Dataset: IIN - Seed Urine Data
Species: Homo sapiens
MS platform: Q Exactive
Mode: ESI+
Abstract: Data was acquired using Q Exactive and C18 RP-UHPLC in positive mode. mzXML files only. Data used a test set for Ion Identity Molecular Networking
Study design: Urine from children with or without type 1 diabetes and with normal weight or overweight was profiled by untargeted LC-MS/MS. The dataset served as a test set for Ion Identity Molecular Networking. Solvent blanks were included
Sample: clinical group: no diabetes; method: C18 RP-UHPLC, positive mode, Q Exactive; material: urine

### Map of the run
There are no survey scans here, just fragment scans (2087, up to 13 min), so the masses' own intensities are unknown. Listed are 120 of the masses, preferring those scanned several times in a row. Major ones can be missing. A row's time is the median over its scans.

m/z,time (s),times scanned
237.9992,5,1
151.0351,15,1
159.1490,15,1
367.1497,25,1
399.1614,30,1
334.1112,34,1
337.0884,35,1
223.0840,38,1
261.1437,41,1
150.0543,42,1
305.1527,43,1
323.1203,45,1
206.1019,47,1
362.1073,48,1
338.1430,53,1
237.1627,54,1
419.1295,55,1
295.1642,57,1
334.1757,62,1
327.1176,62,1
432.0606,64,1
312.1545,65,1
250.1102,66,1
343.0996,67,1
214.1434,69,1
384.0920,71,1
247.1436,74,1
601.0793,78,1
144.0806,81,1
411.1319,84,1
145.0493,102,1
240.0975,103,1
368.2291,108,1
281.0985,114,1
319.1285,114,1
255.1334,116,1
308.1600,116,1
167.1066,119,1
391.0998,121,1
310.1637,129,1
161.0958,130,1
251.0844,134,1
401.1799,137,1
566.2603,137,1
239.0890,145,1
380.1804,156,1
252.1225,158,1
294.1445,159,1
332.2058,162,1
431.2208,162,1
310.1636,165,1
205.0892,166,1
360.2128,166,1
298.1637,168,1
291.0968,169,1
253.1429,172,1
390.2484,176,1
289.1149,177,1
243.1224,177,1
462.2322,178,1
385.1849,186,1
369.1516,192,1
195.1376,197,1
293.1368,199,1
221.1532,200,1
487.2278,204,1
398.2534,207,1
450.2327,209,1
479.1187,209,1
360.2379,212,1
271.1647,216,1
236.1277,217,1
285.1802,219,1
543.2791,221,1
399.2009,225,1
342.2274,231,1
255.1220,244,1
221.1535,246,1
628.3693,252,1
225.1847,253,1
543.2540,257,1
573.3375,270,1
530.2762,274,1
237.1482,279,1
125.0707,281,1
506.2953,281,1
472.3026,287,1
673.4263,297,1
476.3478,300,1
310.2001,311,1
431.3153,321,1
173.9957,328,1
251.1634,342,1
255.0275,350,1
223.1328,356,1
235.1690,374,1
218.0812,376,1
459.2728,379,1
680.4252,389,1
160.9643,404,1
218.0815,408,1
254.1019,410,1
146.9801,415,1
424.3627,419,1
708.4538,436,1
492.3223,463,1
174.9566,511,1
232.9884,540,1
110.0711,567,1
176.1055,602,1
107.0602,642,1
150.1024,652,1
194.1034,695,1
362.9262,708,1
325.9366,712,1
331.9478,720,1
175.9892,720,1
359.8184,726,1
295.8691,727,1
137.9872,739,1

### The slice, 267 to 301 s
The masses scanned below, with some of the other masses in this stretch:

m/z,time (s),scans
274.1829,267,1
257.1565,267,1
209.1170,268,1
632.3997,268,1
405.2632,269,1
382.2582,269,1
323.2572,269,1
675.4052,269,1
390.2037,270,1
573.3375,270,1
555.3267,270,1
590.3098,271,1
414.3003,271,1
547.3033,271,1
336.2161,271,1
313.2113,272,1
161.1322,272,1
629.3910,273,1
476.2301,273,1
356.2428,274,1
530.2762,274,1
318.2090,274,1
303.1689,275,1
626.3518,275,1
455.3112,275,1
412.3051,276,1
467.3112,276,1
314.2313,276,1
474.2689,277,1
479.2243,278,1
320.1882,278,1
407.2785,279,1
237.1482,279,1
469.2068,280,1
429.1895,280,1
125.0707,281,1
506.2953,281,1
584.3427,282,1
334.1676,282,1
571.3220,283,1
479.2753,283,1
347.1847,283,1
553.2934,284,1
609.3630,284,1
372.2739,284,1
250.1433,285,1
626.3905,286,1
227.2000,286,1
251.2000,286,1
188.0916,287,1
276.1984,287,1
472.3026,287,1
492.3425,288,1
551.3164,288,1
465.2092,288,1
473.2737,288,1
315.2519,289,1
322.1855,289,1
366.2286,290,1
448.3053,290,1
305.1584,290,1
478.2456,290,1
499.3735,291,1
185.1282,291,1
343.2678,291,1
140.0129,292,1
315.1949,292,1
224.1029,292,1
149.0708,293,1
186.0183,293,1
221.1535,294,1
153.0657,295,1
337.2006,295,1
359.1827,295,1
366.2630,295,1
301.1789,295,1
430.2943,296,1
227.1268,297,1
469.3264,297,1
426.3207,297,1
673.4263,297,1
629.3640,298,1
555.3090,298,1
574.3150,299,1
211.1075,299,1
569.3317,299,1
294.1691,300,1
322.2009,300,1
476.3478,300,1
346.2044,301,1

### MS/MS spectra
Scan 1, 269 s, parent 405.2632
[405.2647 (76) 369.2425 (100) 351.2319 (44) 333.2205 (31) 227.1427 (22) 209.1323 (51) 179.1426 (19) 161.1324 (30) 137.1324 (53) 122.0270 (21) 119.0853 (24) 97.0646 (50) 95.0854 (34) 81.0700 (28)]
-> The ion is C24H37O5+. Class: Steroids and steroid derivatives.
Peaks: m/z 81.0700 C6H9+; m/z 95.0854 C7H11+; m/z 97.0646 C6H9O+; m/z 119.0853 C9H11+; m/z 137.1324 C10H17+; m/z 161.1324 C12H17+; m/z 179.1426 C12H19O+; m/z 209.1323 C16H17+; m/z 227.1427 C16H19O+; m/z 333.2205 C24H29O+; m/z 351.2319 C24H31O2+ (3 H2O lost); m/z 369.2425 C24H33O3+ (2 H2O lost); m/z 405.2647 C24H37O5+ precursor

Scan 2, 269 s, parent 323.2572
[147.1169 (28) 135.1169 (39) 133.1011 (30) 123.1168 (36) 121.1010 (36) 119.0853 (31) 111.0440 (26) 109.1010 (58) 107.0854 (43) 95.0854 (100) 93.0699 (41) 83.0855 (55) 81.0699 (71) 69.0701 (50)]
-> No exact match. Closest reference: FA 20:4 ([M+H]+ 305.2475), shifted by +18.0106 (+H2O). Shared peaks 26, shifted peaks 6. That gives C20H35O3+. The link is tentative.
Peaks: m/z 69.0701 C5H9+; m/z 81.0699 C6H9+; m/z 83.0855 C6H11+; m/z 93.0699 C7H9+; m/z 95.0854 C7H11+; m/z 107.0854 C8H11+; m/z 109.1010 C8H13+; m/z 119.0853 C9H11+; m/z 121.1010 C9H13+; m/z 123.1168 C9H15+; m/z 133.1011 C10H13+; m/z 135.1169 C10H15+; m/z 147.1169 C11H15+

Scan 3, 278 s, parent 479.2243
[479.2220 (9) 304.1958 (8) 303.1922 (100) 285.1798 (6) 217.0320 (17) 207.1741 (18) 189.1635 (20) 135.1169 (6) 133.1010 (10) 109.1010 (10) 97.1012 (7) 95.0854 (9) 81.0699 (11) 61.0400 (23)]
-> Likely formula C23H36O9 ([M+Na]+, ion C23H36NaO9+).
Peaks: m/z 81.0699 C6H9+; m/z 95.0854 C7H11+; m/z 97.1012 C7H13+; m/z 109.1010 C8H13+; m/z 133.1010 C10H13+; m/z 135.1169 C10H15+; m/z 189.1635 C14H21+; m/z 207.1741 C14H23O+; m/z 217.0320 C6H10NaO7+; m/z 303.1922 C17H28NaO3+; m/z 479.2220 C23H36NaO9+ precursor

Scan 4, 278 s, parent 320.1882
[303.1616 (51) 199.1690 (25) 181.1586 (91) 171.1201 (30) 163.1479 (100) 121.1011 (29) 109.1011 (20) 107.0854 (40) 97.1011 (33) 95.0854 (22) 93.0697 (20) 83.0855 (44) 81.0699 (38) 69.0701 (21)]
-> Likely formula C15H29NO4S ([M+H]+, ion C15H30NO4S+). Class: Carboxylic acids and derivatives.
Possible structures for C15H29NO4S [M+H]+ (probability): CCCCCCCCCC(CC(=O)O)SCC(N)C(=O)O (in silico), p=18%; something else, p=82%
Peaks: m/z 69.0701 C5H9+; m/z 81.0699 C6H9+; m/z 83.0855 C6H11+; m/z 93.0697 C7H9+; m/z 95.0854 C7H11+; m/z 97.1011 C7H13+; m/z 107.0854 C8H11+; m/z 109.1011 C8H13+; m/z 121.1011 C9H13+; m/z 163.1479 C12H19+; m/z 171.1201 C10H19S+; m/z 181.1586 C12H21O+; m/z 199.1690 C12H23O2+; m/z 303.1616 C15H27O4S+ (NH3 lost)

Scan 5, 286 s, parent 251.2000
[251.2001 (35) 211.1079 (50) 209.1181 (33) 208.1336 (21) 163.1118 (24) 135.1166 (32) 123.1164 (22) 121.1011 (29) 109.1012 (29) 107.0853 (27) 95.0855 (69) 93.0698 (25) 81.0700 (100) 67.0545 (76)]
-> The ion is C16H27O2+. Class: Fatty Acyls.
Peaks: m/z 67.0545 C5H7+; m/z 81.0700 C6H9+; m/z 93.0698 C7H9+; m/z 95.0855 C7H11+; m/z 107.0853 C8H11+; m/z 109.1012 C8H13+; m/z 121.1011 C9H13+; m/z 123.1164 C9H15+; m/z 135.1166 C10H15+; m/z 163.1118 C11H15O+ (C5H12O lost); m/z 251.2001 C16H27O2+ precursor

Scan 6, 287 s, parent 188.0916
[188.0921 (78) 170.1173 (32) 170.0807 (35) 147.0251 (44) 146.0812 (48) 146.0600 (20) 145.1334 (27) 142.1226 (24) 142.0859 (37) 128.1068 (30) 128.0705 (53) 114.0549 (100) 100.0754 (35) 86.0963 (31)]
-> Likely formula C8H13NO4 ([M+H]+, ion C8H14NO4+).
Peaks: m/z 86.0963 C5H12N+; m/z 100.0754 C5H10NO+ (C3H4O3 lost); m/z 114.0549 C5H8NO2+ (C3H6O2 lost); m/z 128.0705 C6H10NO2+ (C2H4O2 lost); m/z 142.0859 C7H12NO2+ (CH2O2 lost); m/z 146.0812 C6H12NO3+ (C2H2O lost); m/z 170.0807 C8H12NO3+ (H2O lost); m/z 188.0921 C8H14NO4+ precursor

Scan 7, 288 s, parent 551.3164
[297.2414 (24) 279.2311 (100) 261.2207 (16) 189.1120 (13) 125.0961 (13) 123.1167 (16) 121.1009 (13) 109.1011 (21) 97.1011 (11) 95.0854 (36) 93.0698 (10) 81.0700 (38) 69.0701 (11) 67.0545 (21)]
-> Candidate ion formulas, none certain: C25H47N2O11+, score 0.62. If C25H47N2O11+: fragment formulas: 297.2414 C18H33O3+, 279.2311 C18H31O2+, 261.2207 C18H29O+, 189.1120 C9H17O4+, 125.0961 C8H13O+, 123.1167 C9H15+, 121.1009 C9H13+, 109.1011 C8H13+, 97.1011 C7H13+, 95.0854 C7H11+, 93.0698 C7H9+, 81.0700 C6H9+, 69.0701 C5H9+, 67.0545 C5H7+. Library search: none.

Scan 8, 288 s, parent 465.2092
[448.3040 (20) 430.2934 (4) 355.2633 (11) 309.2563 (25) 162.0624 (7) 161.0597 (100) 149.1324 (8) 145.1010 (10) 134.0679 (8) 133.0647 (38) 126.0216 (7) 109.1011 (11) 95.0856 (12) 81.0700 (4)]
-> Fragments with one fitting formula: 149.1324 C11H17+, 145.1010 C11H13+, 109.1011 C8H13+, 95.0856 C7H11+. No formula scored well. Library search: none.

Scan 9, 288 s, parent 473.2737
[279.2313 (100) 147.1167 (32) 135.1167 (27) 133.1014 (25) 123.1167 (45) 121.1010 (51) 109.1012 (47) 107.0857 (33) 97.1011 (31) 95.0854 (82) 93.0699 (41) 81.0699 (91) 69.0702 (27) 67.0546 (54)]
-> Best ion formula, uncertain: C24H41O9+.
Peaks: m/z 67.0546 C5H7+; m/z 69.0702 C5H9+; m/z 81.0699 C6H9+; m/z 93.0699 C7H9+; m/z 95.0854 C7H11+; m/z 97.1011 C7H13+; m/z 107.0857 C8H11+; m/z 109.1012 C8H13+; m/z 121.1010 C9H13+; m/z 123.1167 C9H15+; m/z 133.1014 C10H13+; m/z 135.1167 C10H15+; m/z 147.1167 C11H15+; m/z 279.2313 C18H31O2+

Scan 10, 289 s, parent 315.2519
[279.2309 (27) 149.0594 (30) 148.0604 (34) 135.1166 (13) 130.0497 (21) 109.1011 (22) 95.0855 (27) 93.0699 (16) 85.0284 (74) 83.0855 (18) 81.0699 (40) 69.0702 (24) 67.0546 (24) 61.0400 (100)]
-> Likely formula C18H34O4 ([M+H]+, ion C18H35O4+).
Peaks: m/z 67.0546 C5H7+; m/z 69.0702 C5H9+; m/z 81.0699 C6H9+; m/z 83.0855 C6H11+; m/z 85.0284 C4H5O2+; m/z 93.0699 C7H9+; m/z 95.0855 C7H11+; m/z 109.1011 C8H13+; m/z 135.1166 C10H15+; m/z 279.2309 C18H31O2+ (2 H2O lost)

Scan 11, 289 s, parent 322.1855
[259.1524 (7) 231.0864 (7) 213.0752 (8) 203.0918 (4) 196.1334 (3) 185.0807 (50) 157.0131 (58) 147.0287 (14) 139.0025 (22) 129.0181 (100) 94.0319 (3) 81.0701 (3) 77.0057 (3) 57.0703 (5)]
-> [M+NH4]+ of C14H24O7; a weak lead is 1,3-Dibutyl citrate, CCCCOC(=O)CC(O)(CC(=O)OCCCC)C(=O)O or something close to it. Class: Carboxylic acids and derivatives.
Possible structures for C14H24O7 [M+NH4]+ (probability): 1,3-Dibutyl citrate, CCCCOC(=O)CC(O)(CC(=O)OCCCC)C(=O)O, p=28%; 5-butoxy-3-butoxycarbonyl-3-hydroxy-5-oxopentanoic acid, CCCCOC(=O)CC(O)(CC(=O)O)C(=O)OCCCC, p=9%; something else, p=63%
Peaks: m/z 57.0703 C4H9+; m/z 129.0181 C5H5O4+; m/z 147.0287 C5H7O5+; m/z 157.0131 C6H5O5+; m/z 203.0918 C9H15O5+

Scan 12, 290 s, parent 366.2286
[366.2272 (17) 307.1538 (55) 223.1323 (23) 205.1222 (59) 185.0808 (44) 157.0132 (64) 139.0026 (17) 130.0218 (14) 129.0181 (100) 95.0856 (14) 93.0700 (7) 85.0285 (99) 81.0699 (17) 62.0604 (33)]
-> Likely formula C20H31NO5 ([M+H]+, ion C20H32NO5+).
Peaks: m/z 62.0604 C2H8NO+; m/z 81.0699 C6H9+; m/z 85.0285 C4H5O2+; m/z 93.0700 C7H9+; m/z 95.0856 C7H11+; m/z 129.0181 C5H5O4+; m/z 157.0132 C6H5O5+; m/z 185.0808 C9H13O4+; m/z 205.1222 C13H17O2+; m/z 223.1323 C13H19O3+; m/z 307.1538 C17H23O5+ (C3H9N lost); m/z 366.2272 C20H32NO5+ precursor

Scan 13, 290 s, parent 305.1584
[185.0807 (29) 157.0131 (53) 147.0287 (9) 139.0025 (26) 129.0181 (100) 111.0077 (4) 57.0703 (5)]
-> Elutes with scan 11, and together they fit one molecule, C14H24O7, as [M+NH4]+ there and [M+H]+ here. Going by this scan only: [M+H]+ of C14H24O7; a weak lead is 5-butoxy-3-butoxycarbonyl-3-hydroxy-5-oxopentanoic acid, CCCCOC(=O)CC(O)(CC(=O)O)C(=O)OCCCC or something close to it. Class: Carboxylic acids and derivatives.
Possible structures for C14H24O7 [M+H]+ (probability): 5-butoxy-3-butoxycarbonyl-3-hydroxy-5-oxopentanoic acid, CCCCOC(=O)CC(O)(CC(=O)O)C(=O)OCCCC, p=36%; 1,3-Dibutyl citrate, CCCCOC(=O)CC(O)(CC(=O)OCCCC)C(=O)O, p=22%; CCCCOC(=O)CC(O)(CC(=O)OCC)C(=O)OCC, p=3%; something else, p=39%
Peaks: m/z 57.0703 C4H9+; m/z 111.0077 C5H3O3+; m/z 129.0181 C5H5O4+; m/z 147.0287 C5H7O5+; m/z 157.0131 C6H5O5+; m/z 185.0807 C9H13O4+

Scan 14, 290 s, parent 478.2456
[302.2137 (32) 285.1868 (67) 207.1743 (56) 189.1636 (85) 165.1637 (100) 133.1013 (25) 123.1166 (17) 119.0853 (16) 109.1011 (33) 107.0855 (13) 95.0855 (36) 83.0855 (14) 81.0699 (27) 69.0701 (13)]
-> Neutral losses: C6H8O6 to 302.2137. Fragments with one fitting formula: 165.1637 C12H21+, 133.1013 C10H13+, 123.1166 C9H15+, 119.0853 C9H11+, 109.1011 C8H13+, 107.0855 C8H11+, 95.0855 C7H11+, 83.0855 C6H11+, 81.0699 C6H9+, 69.0701 C5H9+. Candidate ion formulas, none certain: C22H40NO8S+, score 0.41. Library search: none.

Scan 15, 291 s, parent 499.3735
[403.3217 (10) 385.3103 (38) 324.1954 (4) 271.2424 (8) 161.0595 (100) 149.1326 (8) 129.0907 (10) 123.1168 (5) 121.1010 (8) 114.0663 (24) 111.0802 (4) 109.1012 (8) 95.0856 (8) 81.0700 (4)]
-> Fragments with one fitting formula: 149.1326 C11H17+, 129.0907 C7H13O2+, 121.1010 C9H13+, 109.1012 C8H13+, 95.0856 C7H11+. No formula scored well. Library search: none.

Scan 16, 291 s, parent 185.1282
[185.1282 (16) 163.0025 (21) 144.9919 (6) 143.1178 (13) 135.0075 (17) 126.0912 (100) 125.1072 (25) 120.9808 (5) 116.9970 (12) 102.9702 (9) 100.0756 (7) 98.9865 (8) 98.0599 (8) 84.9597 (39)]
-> Likely formula C9H16N2O2 ([M+H]+, ion C9H17N2O2+).
Possible structures for C9H16N2O2 [M+H]+ (probability): N-[3-(2-oxopyrrolidin-1-yl)propyl]acetamide, CC(=O)NCCCN1CCCC1=O, p=46%; something else, p=54%
Peaks: m/z 98.0599 C5H8NO+ (C4H9NO lost); m/z 100.0756 C5H10NO+ (C4H7NO lost); m/z 125.1072 C7H13N2+ (C2H4O2 lost); m/z 126.0912 C7H12NO+ (C2H5NO lost); m/z 143.1178 C7H15N2O+ (C2H2O lost); m/z 185.1282 C9H17N2O2+ precursor

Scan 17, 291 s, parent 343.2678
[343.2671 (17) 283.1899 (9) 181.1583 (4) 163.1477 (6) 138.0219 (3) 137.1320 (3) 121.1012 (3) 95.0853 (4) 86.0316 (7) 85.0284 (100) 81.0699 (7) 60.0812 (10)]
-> Fragments with one fitting formula: 85.0284 C4H5O2+, 81.0699 C6H9+, 60.0812 C3H10N+. No formula scored well. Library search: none.

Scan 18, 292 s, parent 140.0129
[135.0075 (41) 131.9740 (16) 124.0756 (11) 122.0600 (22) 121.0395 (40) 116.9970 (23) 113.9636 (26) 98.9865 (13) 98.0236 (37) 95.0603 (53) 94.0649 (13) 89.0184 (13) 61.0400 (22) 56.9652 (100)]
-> No formula scored well. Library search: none.

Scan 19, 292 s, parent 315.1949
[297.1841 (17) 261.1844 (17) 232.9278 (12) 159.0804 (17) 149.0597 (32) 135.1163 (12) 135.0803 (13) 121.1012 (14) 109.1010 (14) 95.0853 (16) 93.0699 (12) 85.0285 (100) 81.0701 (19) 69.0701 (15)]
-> The ion is C20H27O3+.
Peaks: m/z 69.0701 C5H9+; m/z 81.0701 C6H9+; m/z 85.0285 C4H5O2+; m/z 93.0699 C7H9+; m/z 95.0853 C7H11+; m/z 109.1010 C8H13+; m/z 121.1012 C9H13+; m/z 135.0803 C9H11O+; m/z 135.1163 C10H15+; m/z 149.0597 C9H9O2+; m/z 159.0804 C11H11O+; m/z 261.1844 C17H25O2+ (C3H2O lost); m/z 297.1841 C20H25O2+ (H2O lost)

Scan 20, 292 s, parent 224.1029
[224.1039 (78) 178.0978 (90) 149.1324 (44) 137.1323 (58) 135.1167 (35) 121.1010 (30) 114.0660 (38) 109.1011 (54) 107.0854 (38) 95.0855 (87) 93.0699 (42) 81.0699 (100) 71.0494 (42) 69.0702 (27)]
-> Best ion formula, uncertain: C10H14N3O3+. The call may need more than this one scan.
Peaks: m/z 69.0702 C5H9+; m/z 71.0494 C4H7O+; m/z 81.0699 C6H9+; m/z 93.0699 C7H9+; m/z 95.0855 C7H11+; m/z 107.0854 C8H11+; m/z 109.1011 C8H13+; m/z 114.0660 C4H8N3O+; m/z 121.1010 C9H13+; m/z 178.0978 C9H12N3O+ (CH2O2 lost); m/z 224.1039 C10H14N3O3+ precursor

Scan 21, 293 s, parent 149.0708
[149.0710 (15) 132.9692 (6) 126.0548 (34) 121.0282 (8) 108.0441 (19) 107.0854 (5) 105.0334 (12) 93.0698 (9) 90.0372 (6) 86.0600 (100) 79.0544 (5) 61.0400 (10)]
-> Best ion formula, uncertain: C8H9N2O+.

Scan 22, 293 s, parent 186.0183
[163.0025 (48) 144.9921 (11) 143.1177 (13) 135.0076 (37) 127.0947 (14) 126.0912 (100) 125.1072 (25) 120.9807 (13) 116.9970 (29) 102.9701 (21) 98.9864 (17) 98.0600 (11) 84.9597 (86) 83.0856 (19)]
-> No formula scored well. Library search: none.

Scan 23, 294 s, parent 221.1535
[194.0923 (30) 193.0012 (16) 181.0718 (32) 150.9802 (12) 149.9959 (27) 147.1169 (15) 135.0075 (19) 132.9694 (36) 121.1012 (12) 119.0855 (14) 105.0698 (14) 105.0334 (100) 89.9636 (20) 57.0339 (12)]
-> Best ion formula, uncertain: C14H21O2+. Some main peaks are unassigned, so the spectrum may be mixed.

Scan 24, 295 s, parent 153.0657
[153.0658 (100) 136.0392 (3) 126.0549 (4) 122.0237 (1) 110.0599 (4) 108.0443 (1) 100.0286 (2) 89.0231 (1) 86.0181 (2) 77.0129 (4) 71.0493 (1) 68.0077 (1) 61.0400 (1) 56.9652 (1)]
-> [M+H]+ of C7H8N2O2, probably N1-Methyl-2-pyridone-5-carboxamide, Cn1cc(C(N)=O)ccc1=O.
Possible structures for C7H8N2O2 [M+H]+ (probability): N1-Methyl-2-pyridone-5-carboxamide, Cn1cc(C(N)=O)ccc1=O, p=86%; something else, p=14%
Peaks: m/z 71.0493 C4H7O+ (C3H2N2O lost); m/z 77.0129 C4HN2+ (C3H8O2 lost); m/z 108.0443 C6H6NO+ (CH3NO lost); m/z 110.0599 C6H8NO+ (HNCO lost); m/z 122.0237 C6H4NO2+ (CH5N lost); m/z 126.0549 C6H8NO2+ (HCN lost); m/z 136.0392 C7H6NO2+ (NH3 lost); m/z 153.0658 C7H9N2O2+ precursor

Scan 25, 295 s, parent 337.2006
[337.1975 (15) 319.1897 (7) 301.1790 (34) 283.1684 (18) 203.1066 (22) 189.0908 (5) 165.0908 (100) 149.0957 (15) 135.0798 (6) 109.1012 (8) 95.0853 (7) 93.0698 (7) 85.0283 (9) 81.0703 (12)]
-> The ion is C19H29O5+.
Peaks: m/z 81.0703 C6H9+; m/z 85.0283 C4H5O2+; m/z 93.0698 C7H9+; m/z 95.0853 C7H11+; m/z 109.1012 C8H13+; m/z 135.0798 C9H11O+; m/z 149.0957 C10H13O+; m/z 165.0908 C10H13O2+; m/z 189.0908 C12H13O2+; m/z 203.1066 C13H15O2+; m/z 283.1684 C19H23O2+ (3 H2O lost); m/z 301.1790 C19H25O3+ (2 H2O lost); m/z 319.1897 C19H27O4+ (H2O lost); m/z 337.1975 C19H29O5+ precursor

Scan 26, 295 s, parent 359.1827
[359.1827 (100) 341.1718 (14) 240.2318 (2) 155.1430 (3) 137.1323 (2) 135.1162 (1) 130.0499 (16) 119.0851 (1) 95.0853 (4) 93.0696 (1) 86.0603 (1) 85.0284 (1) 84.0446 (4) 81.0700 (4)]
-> Likely formula C19H28O5 ([M+Na]+, ion C19H28NaO5+).
Peaks: m/z 81.0700 C6H9+; m/z 85.0284 C4H5O2+; m/z 93.0696 C7H9+; m/z 95.0853 C7H11+; m/z 119.0851 C9H11+; m/z 135.1162 C10H15+; m/z 137.1323 C10H17+; m/z 155.1430 C10H19O+; m/z 341.1718 C19H26NaO4+ (H2O lost); m/z 359.1827 C19H28NaO5+ precursor

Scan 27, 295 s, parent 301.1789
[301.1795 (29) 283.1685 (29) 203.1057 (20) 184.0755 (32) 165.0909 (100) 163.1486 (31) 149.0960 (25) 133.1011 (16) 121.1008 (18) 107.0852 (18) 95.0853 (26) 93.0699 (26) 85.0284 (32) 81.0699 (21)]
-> Neutral losses: H2O to 283.1685. Fragments with one fitting formula: 163.1486 C12H19+, 149.0960 C10H13O+, 133.1011 C10H13+, 121.1008 C9H13+, 107.0852 C8H11+, 95.0853 C7H11+, 93.0699 C7H9+, 85.0284 C4H5O2+, 81.0699 C6H9+. No formula scored well. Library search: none.

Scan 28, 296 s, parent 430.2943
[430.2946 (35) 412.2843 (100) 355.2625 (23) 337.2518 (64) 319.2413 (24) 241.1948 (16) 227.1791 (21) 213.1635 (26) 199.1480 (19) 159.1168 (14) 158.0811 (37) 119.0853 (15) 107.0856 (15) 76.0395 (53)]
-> Tentatively glycohyocholic acid, CC(CCC(=O)NCC(=O)O)C1CCC2C3C(O)C(O)C4CC(O)CCC4(C)C3CCC12C (C26H43NO6, [M+H-2H2O]+). Class: Steroids and steroid derivatives.
Possible structures for C26H43NO6 [M+H-2H2O]+ (probability): glycohyocholic acid, CC(CCC(=O)NCC(=O)O)C1CCC2C3C(O)C(O)C4CC(O)CCC4(C)C3CCC12C, p=62%; something else, p=38%
Peaks: m/z 76.0395 C2H6NO2+; m/z 107.0856 C8H11+; m/z 119.0853 C9H11+; m/z 158.0811 C7H12NO3+; m/z 159.1168 C12H15+; m/z 199.1480 C15H19+; m/z 213.1635 C16H21+; m/z 227.1791 C17H23+; m/z 241.1948 C18H25+; m/z 319.2413 C24H31+; m/z 337.2518 C24H33O+ (C2H7NO3 lost); m/z 355.2625 C24H35O2+ (C2H5NO2 lost); m/z 412.2843 C26H38NO3+ (H2O lost); m/z 430.2946 C26H40NO4+ precursor

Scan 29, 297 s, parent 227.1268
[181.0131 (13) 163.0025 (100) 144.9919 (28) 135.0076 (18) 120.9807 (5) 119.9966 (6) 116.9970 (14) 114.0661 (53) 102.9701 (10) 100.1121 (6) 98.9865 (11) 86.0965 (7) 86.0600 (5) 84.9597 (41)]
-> Best ion formula, uncertain: C12H19O4+. The call may need more than this one scan. Some main peaks are unassigned, so the spectrum may be mixed.

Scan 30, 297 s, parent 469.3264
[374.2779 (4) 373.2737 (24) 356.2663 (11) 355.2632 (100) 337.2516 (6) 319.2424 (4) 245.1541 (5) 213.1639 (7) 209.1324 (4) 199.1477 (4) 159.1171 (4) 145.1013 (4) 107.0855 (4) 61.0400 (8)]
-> Likely formula C25H41NO6 ([M+NH4]+, ion C25H45N2O6+).
Possible structures for C25H41NO6 [M+NH4]+ (probability): CC(CCC(=O)O)C1CCC2C3C(O)CC4CC(OC(N)=O)CCC4(C)C3CC(O)C12C (in silico), p=22%; something else, p=78%
Peaks: m/z 107.0855 C8H11+; m/z 145.1013 C11H13+; m/z 159.1171 C12H15+; m/z 199.1477 C15H19+; m/z 213.1639 C16H21+; m/z 245.1541 C16H21O2+; m/z 319.2424 C24H31+; m/z 337.2516 C24H33O+; m/z 355.2632 C24H35O2+; m/z 373.2737 C24H37O3+

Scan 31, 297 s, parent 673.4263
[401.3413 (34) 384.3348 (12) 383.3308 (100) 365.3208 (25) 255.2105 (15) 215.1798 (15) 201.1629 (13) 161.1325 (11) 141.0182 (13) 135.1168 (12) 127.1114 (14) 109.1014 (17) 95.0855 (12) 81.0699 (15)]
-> Fragments with one fitting formula: 161.1325 C12H17+, 141.0182 C6H5O4+, 135.1168 C10H15+, 127.1114 C8H15O+, 109.1014 C8H13+, 95.0855 C7H11+, 81.0699 C6H9+. Candidate ion formulas, none certain: C37H62NaO9+, score 0.20. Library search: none.

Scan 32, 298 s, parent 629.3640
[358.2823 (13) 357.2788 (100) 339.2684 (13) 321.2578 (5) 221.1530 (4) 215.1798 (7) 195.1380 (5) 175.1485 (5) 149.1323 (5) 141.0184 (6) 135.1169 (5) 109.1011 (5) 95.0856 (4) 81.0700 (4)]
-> Fragments with one fitting formula: 141.0184 C6H5O4+, 135.1169 C10H15+. Candidate ion formulas, none certain: C31H53N2O11+, score 0.27. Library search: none.

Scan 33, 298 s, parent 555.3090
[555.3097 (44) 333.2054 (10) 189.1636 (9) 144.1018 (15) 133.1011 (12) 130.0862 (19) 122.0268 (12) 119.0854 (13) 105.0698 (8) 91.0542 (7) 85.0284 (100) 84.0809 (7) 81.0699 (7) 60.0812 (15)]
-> Candidate ion formulas, none certain: C28H47N2O7S+, score 0.59. If C28H47N2O7S+: fragment formulas: 333.2054 C20H29O4+, 189.1636 C14H21+, 144.1018 C7H14NO2+, 133.1011 C10H13+, 130.0862 C6H12NO2+, 122.0268 C3H8NO2S+, 119.0854 C9H11+, 105.0698 C8H9+, 91.0542 C7H7+, 85.0284 C4H5O2+, 84.0809 C5H10N+, 81.0699 C6H9+, 60.0812 C3H10N+. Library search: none.

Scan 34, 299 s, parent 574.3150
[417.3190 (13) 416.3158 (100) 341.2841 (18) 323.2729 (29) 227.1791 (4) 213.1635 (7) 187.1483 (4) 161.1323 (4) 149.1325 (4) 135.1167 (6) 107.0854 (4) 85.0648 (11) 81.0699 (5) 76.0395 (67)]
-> Candidate ion formulas, none certain: C35H44NO6+, score 0.54; C28H49NO9P+, score 0.08. If C35H44NO6+: assigned ions: 341.2841 C24H37O+, 323.2729 C24H35+, 213.1635 C16H21+, 161.1323 C12H17+, 135.1167 C10H15+, 85.0648 C5H9O+, 81.0699 C6H9+, 76.0395 C2H6NO2+. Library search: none.

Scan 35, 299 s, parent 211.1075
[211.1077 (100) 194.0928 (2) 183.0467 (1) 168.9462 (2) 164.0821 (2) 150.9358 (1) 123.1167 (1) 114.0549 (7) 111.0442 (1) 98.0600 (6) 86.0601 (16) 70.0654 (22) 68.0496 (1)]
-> [M+H]+ of C10H14N2O3; a weak lead is Cyclic-Pro-hyp, O=C1C2CC(O)CN2C(=O)C2CCCN12 or something close to it. Class: Carboxylic acids and derivatives.
Peaks: m/z 68.0496 C4H6N+; m/z 70.0654 C4H8N+; m/z 86.0601 C4H8NO+; m/z 98.0600 C5H8NO+; m/z 111.0442 C6H7O2+; m/z 114.0549 C5H8NO2+ (C5H7NO lost); m/z 211.1077 C10H15N2O3+ precursor

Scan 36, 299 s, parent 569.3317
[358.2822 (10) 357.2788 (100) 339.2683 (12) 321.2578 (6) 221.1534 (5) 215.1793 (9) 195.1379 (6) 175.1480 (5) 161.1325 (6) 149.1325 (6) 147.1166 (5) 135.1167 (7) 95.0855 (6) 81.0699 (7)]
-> [M+H]+ of C30H48O10; probably CC(CCC(=O)O)C1CCC2C3C(O)CC4CC(OC5OC(C(=O)O)C(O)C(O)C5O)CCC4(C)C3CCC12C or a near isomer. Class: Steroids and steroid derivatives.
Peaks: m/z 81.0699 C6H9+; m/z 95.0855 C7H11+; m/z 135.1167 C10H15+; m/z 147.1166 C11H15+; m/z 149.1325 C11H17+; m/z 161.1325 C12H17+; m/z 175.1480 C13H19+; m/z 195.1379 C12H19O2+; m/z 215.1793 C16H23+; m/z 221.1534 C14H21O2+; m/z 339.2683 C24H35O+; m/z 357.2788 C24H37O2+

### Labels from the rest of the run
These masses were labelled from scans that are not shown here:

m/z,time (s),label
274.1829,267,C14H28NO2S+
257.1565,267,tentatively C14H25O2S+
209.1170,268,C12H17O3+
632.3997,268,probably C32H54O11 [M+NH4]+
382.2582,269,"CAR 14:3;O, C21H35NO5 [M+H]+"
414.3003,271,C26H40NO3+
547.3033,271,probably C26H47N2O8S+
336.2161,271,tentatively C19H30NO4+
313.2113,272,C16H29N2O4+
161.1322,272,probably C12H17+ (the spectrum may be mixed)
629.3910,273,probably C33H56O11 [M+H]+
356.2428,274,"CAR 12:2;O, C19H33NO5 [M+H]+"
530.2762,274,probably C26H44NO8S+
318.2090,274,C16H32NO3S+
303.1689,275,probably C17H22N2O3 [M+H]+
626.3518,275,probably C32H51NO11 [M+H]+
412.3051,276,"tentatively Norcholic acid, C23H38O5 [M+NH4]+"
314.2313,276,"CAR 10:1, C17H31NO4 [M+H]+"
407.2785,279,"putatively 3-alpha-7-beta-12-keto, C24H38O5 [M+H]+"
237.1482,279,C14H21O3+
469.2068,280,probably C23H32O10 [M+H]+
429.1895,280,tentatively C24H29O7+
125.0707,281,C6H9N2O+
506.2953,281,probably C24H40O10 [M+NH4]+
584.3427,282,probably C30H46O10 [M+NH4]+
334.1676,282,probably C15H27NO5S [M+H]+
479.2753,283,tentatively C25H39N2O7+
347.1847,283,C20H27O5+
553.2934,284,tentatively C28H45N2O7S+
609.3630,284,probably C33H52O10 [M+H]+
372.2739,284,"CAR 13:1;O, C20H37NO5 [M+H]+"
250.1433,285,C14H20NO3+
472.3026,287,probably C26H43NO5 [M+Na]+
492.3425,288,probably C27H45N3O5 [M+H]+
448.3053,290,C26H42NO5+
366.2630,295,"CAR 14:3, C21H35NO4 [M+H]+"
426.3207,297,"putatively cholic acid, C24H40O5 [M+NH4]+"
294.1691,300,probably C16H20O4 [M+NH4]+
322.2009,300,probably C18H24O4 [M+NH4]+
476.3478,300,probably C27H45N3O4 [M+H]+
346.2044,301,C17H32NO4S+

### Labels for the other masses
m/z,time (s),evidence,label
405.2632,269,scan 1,C24H37O5+
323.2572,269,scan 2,C20H35O3+
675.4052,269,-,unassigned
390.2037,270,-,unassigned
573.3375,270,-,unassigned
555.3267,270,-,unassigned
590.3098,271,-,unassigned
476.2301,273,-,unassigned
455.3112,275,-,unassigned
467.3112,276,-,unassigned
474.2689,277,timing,probably [M+NH4]+ of the molecule that gives 479.2243 (C23H36O9)
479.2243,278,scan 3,probably C23H36O9 [M+Na]+
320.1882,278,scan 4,probably C15H29NO4S [M+H]+
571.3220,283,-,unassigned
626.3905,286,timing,probably [M+NH4]+ of the molecule that gives 609.3630 (C33H52O10)
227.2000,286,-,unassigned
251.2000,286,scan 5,C16H27O2+
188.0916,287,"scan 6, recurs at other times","probably C8H13NO4 [M+H]+ (perhaps background, or a peak's tail)"
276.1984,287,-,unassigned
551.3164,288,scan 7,unassigned
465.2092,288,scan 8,unassigned
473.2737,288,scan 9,tentatively C24H41O9+
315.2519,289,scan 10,probably C18H34O4 [M+H]+
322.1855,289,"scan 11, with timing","tentatively 1,3-Dibutyl citrate or an isomer, C14H24O7 [M+NH4]+, usually a lab contaminant, though it may just be [M+NH4]+ of the molecule that gives 305.1584 (C14H24O7)"
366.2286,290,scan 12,probably C20H31NO5 [M+H]+
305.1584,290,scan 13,"tentatively 5-butoxy-3-butoxycarbonyl-3-hydroxy-5-oxopentanoic acid or an isomer, C14H24O7 [M+H]+"
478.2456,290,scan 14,unassigned
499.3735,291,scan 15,unassigned
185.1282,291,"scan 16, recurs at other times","probably C9H16N2O2 [M+H]+ (perhaps background, or a peak's tail)"
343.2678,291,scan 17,unassigned
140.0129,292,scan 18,unassigned
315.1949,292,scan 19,C20H27O3+
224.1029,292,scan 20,tentatively C10H14N3O3+
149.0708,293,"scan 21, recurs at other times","tentatively C8H9N2O+ (perhaps background, or a peak's tail)"
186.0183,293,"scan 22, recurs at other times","unassigned (perhaps background, or a peak's tail)"
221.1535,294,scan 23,tentatively C14H21O2+ (the spectrum may be mixed)
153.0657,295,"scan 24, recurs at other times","likely N1-Methyl-2-pyridone-5-carboxamide, C7H8N2O2 [M+H]+ (perhaps background, or a peak's tail)"
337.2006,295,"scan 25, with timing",probably [M+H]+ of the molecule that gives 359.1827 (C19H28O5)
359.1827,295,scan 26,probably C19H28O5 [M+Na]+
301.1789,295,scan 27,unassigned
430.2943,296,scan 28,"tentatively glycohyocholic acid, C26H43NO6 [M+H-2H2O]+"
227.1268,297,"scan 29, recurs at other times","tentatively C12H19O4+ (the spectrum may be mixed) (perhaps background, or a peak's tail)"
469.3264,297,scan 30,probably C25H41NO6 [M+NH4]+
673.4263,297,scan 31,unassigned
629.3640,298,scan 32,unassigned
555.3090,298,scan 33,unassigned
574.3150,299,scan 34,unassigned
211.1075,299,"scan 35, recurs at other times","tentatively Cyclic-Pro-hyp or an isomer, C10H14N2O3 [M+H]+ (perhaps background, or a peak's tail)"
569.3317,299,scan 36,"likely CC(CCC(=O)O)C1CCC2C3C(O)CC4CC(OC5OC(C(=O)O)C(O)C(O)C5O)CCC4(C)C3CCC12C or an isomer, C30H48O10 [M+H]+"

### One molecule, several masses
- At 278 s, 2 masses probably come from one molecule, C23H36O9: 479.2243 [M+Na]+ and 474.2689 [M+NH4]+.
- At 284 s, 2 masses probably come from one molecule, C33H52O10: 609.3630 [M+H]+ and 626.3905 [M+NH4]+.
- At 295 s, 2 masses probably come from one molecule, C19H28O5: 359.1827 [M+Na]+ and 337.2006 [M+H]+.